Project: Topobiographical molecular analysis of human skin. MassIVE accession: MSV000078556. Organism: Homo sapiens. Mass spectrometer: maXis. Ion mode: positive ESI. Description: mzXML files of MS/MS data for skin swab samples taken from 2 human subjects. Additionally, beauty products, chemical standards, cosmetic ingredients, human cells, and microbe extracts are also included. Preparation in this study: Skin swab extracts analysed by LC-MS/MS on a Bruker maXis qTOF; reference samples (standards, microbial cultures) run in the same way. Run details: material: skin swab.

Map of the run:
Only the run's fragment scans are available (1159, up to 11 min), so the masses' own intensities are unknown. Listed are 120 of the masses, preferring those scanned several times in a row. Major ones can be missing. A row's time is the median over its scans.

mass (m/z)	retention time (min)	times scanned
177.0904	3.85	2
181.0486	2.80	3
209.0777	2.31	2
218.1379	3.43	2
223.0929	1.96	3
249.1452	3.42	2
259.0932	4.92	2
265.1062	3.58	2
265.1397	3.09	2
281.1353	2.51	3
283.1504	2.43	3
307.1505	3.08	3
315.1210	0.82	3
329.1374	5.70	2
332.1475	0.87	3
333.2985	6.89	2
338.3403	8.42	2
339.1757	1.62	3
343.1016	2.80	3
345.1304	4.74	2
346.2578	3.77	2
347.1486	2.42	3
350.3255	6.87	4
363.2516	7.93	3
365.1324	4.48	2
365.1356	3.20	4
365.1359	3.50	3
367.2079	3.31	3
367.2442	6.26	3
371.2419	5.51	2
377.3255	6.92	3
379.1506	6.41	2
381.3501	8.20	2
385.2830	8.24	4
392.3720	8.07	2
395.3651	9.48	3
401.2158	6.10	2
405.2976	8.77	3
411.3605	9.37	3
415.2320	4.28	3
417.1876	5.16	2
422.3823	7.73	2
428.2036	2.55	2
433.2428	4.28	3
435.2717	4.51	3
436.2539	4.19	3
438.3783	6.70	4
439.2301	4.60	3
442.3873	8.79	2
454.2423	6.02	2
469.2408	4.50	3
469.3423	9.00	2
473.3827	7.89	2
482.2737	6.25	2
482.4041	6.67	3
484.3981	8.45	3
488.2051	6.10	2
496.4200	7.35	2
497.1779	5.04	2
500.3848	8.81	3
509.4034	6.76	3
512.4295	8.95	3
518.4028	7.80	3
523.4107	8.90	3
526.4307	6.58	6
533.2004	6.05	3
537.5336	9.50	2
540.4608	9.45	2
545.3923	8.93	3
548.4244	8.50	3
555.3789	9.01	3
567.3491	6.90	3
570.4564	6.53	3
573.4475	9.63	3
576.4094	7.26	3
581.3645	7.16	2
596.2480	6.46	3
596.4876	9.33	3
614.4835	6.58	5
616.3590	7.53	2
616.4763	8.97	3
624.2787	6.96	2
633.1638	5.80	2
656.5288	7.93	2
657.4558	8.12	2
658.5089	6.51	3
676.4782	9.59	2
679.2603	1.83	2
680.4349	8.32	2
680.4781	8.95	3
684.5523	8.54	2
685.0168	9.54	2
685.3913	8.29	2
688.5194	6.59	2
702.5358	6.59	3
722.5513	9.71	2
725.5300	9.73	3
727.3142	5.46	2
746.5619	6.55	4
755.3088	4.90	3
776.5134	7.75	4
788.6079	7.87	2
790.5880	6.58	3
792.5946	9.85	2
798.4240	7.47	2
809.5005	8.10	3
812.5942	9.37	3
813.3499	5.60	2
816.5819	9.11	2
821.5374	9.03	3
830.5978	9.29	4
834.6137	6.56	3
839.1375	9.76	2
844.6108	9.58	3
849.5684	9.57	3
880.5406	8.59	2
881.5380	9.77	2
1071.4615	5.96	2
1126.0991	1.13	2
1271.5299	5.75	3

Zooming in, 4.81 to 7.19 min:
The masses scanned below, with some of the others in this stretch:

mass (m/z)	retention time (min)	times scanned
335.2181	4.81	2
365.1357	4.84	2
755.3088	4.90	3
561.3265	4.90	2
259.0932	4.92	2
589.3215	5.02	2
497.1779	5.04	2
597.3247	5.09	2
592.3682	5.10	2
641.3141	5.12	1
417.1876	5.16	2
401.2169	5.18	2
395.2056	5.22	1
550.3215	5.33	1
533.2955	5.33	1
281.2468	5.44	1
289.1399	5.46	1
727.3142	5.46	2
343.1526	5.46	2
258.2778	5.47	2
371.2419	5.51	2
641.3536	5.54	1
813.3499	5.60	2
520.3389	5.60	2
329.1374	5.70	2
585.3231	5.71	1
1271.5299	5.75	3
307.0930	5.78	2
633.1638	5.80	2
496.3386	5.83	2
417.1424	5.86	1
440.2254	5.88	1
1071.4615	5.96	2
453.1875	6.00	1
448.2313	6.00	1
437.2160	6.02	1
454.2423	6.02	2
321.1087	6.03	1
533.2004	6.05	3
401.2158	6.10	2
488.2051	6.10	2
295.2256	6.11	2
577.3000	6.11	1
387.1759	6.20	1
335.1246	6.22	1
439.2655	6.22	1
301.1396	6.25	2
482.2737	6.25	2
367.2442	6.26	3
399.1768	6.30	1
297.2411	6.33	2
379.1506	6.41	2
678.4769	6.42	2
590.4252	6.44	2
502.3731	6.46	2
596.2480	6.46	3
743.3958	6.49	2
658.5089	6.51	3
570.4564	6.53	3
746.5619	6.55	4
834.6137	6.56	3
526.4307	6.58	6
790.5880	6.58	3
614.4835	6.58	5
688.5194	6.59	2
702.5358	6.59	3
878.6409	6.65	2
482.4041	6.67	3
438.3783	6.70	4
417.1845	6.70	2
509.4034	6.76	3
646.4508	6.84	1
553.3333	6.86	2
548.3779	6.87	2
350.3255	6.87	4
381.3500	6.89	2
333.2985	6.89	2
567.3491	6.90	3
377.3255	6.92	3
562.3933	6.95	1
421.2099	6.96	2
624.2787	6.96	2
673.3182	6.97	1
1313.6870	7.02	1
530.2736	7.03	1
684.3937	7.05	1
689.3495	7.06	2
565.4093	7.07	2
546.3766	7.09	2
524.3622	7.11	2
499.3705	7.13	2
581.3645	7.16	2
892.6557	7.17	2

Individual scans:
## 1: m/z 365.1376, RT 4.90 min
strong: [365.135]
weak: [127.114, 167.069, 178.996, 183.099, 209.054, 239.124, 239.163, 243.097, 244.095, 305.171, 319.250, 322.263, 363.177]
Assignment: Best ion formula, uncertain: C20H22NaO5+. This ion alone may not settle the call.

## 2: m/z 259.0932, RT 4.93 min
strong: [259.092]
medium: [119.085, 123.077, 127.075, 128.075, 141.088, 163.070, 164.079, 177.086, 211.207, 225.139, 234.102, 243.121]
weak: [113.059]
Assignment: Ion formula C13H16NaO4+; adduct and structure open. This ion alone may not settle the call.

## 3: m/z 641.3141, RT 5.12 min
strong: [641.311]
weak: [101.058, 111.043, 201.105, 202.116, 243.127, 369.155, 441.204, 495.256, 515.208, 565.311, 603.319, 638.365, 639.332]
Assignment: C30H50NaO13+; most likely C30H50O13 as [M+Na]+. No structure assigned. This ion alone may not settle the call.

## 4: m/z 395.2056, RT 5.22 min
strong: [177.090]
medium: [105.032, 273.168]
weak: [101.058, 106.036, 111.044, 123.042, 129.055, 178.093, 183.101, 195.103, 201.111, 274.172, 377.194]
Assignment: Best ion formula, uncertain: C21H31O7+.

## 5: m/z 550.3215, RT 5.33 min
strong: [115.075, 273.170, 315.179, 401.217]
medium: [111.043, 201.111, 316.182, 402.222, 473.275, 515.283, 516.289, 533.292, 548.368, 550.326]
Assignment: C26H48NO11+; most likely C26H44O11 as [M+NH4]+. No structure assigned.
Possible structures for C26H44O11 [M+NH4]+ (probability):
- CC(=O)OCCCCOC(=O)CCCCC(=O)OCCCCOC(=O)CCCCC(=O)OCCCCO (in silico) (10%)
- other (90%)

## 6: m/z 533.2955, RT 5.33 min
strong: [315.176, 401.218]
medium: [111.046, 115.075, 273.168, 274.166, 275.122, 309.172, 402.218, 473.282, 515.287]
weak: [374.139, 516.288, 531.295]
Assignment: Elutes with scan 5, and the two masses fit one molecule, C26H44O11, as [M+NH4]+ there and [M+H]+ here. That would make the ion C26H45O11+.

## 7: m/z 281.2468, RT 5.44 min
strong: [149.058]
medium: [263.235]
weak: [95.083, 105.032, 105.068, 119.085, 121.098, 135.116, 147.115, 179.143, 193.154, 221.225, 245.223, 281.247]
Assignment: Best ion formula, uncertain: C18H33O2+.

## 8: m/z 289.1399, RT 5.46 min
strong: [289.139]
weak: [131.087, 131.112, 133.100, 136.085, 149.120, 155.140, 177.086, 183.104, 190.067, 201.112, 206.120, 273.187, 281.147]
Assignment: Ion formula C15H22NaO4+; adduct and structure open. This ion alone may not settle the call.

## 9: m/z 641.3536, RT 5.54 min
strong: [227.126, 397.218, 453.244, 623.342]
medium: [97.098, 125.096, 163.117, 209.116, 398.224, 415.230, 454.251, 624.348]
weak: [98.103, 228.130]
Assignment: Best ion formula, uncertain: C33H53O12+. This ion alone may not settle the call.

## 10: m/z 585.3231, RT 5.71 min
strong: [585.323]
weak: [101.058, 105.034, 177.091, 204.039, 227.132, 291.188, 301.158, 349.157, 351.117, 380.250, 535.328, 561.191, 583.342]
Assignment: Best ion formula, uncertain: C28H50NaO11+. This ion alone may not settle the call.

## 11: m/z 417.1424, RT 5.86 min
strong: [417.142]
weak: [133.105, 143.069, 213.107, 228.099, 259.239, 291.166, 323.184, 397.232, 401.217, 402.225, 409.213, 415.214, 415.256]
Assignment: Best ion formula, uncertain: C20H27NaO6P+. This ion alone may not settle the call.

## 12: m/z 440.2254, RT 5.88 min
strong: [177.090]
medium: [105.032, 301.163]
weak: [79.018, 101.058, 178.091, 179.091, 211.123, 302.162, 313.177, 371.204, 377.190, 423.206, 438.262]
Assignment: C22H34NO8+; most likely C22H30O8 as [M+NH4]+. No structure assigned.

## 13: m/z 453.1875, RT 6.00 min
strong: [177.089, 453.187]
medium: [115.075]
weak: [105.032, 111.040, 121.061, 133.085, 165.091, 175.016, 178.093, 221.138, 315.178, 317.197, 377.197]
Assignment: Best ion formula, uncertain: C24H30NaO7+. This ion alone may not settle the call.

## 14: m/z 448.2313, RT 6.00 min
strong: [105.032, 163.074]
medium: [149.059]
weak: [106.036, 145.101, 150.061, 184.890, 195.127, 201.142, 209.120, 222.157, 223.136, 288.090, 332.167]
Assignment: Best ion formula, uncertain: C24H34NO7+. This scan alone may not settle the call.
Possible structures for C24H30O7 [M+NH4]+ (probability):
- CC(COCCOCCOCC(C)OC(=O)c1ccccc1)OC(=O)c1ccccc1 (27%)
- other (73%)

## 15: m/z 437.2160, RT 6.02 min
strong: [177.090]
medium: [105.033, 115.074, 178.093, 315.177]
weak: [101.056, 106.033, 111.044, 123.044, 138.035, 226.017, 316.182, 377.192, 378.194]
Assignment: Best ion formula, uncertain: C23H33O8+. This ion alone may not settle the call.

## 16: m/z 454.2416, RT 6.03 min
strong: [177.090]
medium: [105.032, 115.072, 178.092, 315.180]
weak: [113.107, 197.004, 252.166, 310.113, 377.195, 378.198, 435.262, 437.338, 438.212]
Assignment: C23H36NO8+; most likely C23H32O8 as [M+NH4]+. No structure assigned.

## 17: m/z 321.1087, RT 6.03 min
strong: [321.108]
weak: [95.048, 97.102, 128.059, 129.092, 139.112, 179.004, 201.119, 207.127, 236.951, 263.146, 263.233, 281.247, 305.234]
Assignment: Ion formula C18H18NaO4+; adduct and structure open. This ion alone may not settle the call.

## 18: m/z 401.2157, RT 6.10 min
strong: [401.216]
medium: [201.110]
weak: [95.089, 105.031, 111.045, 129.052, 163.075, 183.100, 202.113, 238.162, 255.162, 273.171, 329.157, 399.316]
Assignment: Best ion formula, uncertain: C20H33O8+.

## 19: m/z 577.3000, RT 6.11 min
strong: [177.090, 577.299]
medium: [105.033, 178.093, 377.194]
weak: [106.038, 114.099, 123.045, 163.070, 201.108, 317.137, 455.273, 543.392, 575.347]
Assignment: Best ion formula, uncertain: C31H45O10+. This ion alone may not settle the call.

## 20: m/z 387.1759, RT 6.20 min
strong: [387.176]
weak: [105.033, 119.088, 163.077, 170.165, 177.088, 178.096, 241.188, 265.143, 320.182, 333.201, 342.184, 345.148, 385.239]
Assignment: Ion formula C20H28NaO6+; adduct and structure open. This ion alone may not settle the call.

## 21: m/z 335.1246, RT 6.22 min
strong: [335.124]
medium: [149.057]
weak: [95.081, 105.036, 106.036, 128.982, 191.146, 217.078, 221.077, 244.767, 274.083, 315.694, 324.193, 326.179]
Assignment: Ion formula C19H20NaO4+; adduct and structure open. This ion alone may not settle the call.

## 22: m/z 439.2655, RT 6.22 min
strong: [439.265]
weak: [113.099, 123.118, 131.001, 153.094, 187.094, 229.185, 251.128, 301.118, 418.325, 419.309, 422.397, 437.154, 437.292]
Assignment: Best ion formula, uncertain: C22H40NaO7+. This ion alone may not settle the call.

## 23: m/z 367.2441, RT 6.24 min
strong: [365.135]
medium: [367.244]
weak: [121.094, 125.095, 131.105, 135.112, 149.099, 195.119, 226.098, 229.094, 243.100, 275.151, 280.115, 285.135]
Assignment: Ion formula C19H36NaO5+; adduct and structure open. This ion alone may not settle the call. Much of the strong signal is not assigned to this ion.

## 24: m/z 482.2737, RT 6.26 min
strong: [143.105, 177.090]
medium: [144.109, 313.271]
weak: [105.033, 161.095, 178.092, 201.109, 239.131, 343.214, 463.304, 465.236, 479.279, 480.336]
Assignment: Best ion formula, uncertain: C25H40NO8+. This scan alone may not settle the call.

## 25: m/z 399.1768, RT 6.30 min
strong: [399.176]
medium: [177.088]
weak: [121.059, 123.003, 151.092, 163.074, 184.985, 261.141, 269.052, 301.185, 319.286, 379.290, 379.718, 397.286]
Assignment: Ion formula C21H28NaO6+; adduct and structure open. This ion alone may not settle the call.

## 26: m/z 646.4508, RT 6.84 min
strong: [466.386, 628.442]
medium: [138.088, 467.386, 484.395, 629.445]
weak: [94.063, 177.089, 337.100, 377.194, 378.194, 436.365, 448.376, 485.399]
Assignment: Tentatively the lipid HexCer 28:2;O4 (C34H63NO10, [M+H]+).

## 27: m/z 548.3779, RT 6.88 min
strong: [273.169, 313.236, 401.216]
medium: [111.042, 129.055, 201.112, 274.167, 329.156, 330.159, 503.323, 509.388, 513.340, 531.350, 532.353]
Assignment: C28H54NO9+; most likely C28H50O9 as [M+NH4]+. No structure assigned. Likely class: Fatty Acyls. This scan alone may not settle the call.

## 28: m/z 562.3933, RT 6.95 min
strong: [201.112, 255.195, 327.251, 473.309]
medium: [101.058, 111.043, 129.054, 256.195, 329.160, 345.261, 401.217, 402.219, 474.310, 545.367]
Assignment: C29H56NO9+; most likely C29H52O9 as [M+NH4]+. No structure assigned.

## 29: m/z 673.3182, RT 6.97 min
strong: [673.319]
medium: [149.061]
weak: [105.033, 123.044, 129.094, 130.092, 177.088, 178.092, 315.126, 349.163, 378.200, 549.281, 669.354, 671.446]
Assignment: C34H50NaO12+; most likely C34H50O12 as [M+Na]+. No structure assigned. This ion alone may not settle the call.

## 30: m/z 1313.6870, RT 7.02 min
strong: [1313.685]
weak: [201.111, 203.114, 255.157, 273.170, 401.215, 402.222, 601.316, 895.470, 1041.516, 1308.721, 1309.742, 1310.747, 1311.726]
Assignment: C64H106NaO26+; most likely C64H106O26 as [M+Na]+. No structure assigned. This ion alone may not settle the call.

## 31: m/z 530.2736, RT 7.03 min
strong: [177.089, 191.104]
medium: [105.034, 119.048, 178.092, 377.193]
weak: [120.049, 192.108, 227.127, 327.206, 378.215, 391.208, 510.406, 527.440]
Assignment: C29H40NO8+; most likely C29H36O8 as [M+NH4]+. No structure assigned.

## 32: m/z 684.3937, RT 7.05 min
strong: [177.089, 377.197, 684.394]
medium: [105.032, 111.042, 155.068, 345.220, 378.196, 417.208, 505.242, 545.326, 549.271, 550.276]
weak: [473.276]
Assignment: Best ion formula, uncertain: C35H58NO12+.

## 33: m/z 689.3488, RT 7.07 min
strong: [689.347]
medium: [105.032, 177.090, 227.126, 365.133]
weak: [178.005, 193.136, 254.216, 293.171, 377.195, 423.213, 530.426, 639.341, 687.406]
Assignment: C35H54NaO12+; most likely C35H54O12 as [M+Na]+. No structure assigned. This ion alone may not settle the call.

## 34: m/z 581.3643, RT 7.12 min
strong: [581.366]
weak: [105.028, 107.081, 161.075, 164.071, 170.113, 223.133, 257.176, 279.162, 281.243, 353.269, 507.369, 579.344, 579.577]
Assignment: Best ion formula, uncertain: C30H54NaO9+. This ion alone may not settle the call.

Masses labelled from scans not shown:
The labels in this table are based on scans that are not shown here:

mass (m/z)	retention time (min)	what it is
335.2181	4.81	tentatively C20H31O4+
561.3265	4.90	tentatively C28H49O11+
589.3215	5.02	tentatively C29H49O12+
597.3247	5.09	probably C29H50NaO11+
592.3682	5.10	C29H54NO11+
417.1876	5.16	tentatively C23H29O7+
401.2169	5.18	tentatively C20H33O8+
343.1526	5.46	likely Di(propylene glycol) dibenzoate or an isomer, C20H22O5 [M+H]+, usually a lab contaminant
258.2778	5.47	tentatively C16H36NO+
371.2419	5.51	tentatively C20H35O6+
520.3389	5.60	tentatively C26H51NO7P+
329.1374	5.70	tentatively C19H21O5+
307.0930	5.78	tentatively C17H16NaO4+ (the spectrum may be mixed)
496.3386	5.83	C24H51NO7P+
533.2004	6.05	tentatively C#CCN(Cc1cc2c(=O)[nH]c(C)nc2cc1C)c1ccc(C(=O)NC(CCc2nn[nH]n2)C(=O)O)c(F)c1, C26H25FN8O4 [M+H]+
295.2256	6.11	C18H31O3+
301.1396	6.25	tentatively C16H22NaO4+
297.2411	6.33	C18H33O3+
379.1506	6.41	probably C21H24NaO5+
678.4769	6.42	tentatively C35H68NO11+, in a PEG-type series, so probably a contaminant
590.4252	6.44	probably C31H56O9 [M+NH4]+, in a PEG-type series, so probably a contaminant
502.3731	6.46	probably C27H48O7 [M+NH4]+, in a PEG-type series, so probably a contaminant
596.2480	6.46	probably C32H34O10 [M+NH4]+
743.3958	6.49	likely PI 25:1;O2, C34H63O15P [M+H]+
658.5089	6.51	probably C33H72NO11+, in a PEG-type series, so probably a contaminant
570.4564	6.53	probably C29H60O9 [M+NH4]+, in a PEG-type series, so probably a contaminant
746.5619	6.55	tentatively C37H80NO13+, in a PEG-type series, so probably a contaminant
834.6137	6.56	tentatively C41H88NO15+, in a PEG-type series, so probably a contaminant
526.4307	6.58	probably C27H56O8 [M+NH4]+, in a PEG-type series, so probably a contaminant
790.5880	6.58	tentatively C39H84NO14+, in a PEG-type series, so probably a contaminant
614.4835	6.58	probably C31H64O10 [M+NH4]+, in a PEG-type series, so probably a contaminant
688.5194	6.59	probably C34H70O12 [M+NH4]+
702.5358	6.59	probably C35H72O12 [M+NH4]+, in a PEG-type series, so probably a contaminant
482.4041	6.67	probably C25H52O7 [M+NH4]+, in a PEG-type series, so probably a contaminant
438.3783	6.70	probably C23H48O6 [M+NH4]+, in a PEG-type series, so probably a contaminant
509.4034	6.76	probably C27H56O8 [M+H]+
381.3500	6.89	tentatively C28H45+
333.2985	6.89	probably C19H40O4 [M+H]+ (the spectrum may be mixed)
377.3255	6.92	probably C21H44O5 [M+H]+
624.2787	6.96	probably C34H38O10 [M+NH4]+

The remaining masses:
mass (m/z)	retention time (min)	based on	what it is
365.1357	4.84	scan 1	tentatively C20H22NaO5+
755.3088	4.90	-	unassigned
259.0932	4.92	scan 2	probably C13H16NaO4+
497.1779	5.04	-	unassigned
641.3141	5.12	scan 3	probably C30H50O13 [M+Na]+
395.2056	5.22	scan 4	tentatively C21H31O7+
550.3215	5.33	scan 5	probably C26H44O11 [M+NH4]+
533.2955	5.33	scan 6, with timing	probably [M+H]+ of the molecule that gives 550.3215 (C26H44O11)
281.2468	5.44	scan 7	tentatively C18H33O2+
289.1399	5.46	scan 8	probably C15H22NaO4+
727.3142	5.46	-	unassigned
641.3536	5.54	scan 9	tentatively C33H53O12+
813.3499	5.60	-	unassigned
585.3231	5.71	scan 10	tentatively C28H50NaO11+
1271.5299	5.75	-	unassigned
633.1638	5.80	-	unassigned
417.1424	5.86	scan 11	tentatively C20H27NaO6P+
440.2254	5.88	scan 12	probably C22H30O8 [M+NH4]+
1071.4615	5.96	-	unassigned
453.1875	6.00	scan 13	tentatively C24H30NaO7+
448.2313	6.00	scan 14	tentatively C24H34NO7+
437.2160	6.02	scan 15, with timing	probably [M+H]+ of the molecule that gives 454.2423 (C23H32O8)
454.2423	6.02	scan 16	probably C23H32O8 [M+NH4]+
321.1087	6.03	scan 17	probably C18H18NaO4+
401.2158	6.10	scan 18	tentatively C20H33O8+
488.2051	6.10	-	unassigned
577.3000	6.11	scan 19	tentatively C31H45O10+
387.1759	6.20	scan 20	probably C20H28NaO6+
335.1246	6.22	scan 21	probably C19H20NaO4+
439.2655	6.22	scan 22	tentatively C22H40NaO7+
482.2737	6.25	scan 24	tentatively C25H40NO8+
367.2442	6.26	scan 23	probably C19H36NaO5+ (the spectrum may be mixed)
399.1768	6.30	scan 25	probably C21H28NaO6+
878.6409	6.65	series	likely an ethoxylated polymer, in a series 44.026 Da apart in neutral mass
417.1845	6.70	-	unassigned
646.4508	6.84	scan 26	tentatively HexCer 28:2;O4, C34H63NO10 [M+H]+
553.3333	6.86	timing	probably [M+Na]+ of the molecule that gives 548.3779 (C28H50O9)
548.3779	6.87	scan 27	probably C28H50O9 [M+NH4]+
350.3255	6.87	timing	probably [M+NH4]+ of the molecule that gives 333.2985 (C19H40O4)
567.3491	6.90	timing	probably [M+Na]+ of the molecule that gives 562.3933 (C29H52O9)
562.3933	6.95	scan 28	probably C29H52O9 [M+NH4]+
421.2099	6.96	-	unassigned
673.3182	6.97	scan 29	probably C34H50O12 [M+Na]+
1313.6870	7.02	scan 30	probably C64H106O26 [M+Na]+
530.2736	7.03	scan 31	probably C29H36O8 [M+NH4]+
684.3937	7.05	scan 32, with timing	probably [M+NH4]+ of the molecule that gives 689.3495 (C35H54O12)
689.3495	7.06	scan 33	probably C35H54O12 [M+Na]+
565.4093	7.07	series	likely an ethoxylated polymer, in a series 44.026 Da apart in neutral mass
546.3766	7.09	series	likely an ethoxylated polymer, in a series 44.026 Da apart in neutral mass
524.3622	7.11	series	likely an ethoxylated polymer, in a series 44.026 Da apart in neutral mass
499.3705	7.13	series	likely an ethoxylated polymer, in a series 44.026 Da apart in neutral mass
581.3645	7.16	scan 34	tentatively C30H54NaO9+
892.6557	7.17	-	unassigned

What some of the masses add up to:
- At 5.33 min, 2 masses probably come from one molecule, C26H44O11: 550.3215 [M+NH4]+ and 533.2955 [M+H]+.
- At 6.02 min, 2 masses probably come from one molecule, C23H32O8: 454.2423 [M+NH4]+ and 437.2160 [M+H]+.
- At 6.87 min, 2 masses probably come from one molecule, C28H50O9: 548.3779 [M+NH4]+ and 553.3333 [M+Na]+.
- At 6.89 min, 2 masses probably come from one molecule, C19H40O4: 333.2985 [M+H]+ and 350.3255 [M+NH4]+.
- At 6.95 min, 2 masses probably come from one molecule, C29H52O9: 562.3933 [M+NH4]+ and 567.3491 [M+Na]+.
- At 7.06 min, 2 masses probably come from one molecule, C35H54O12: 689.3495 [M+Na]+ and 684.3937 [M+NH4]+.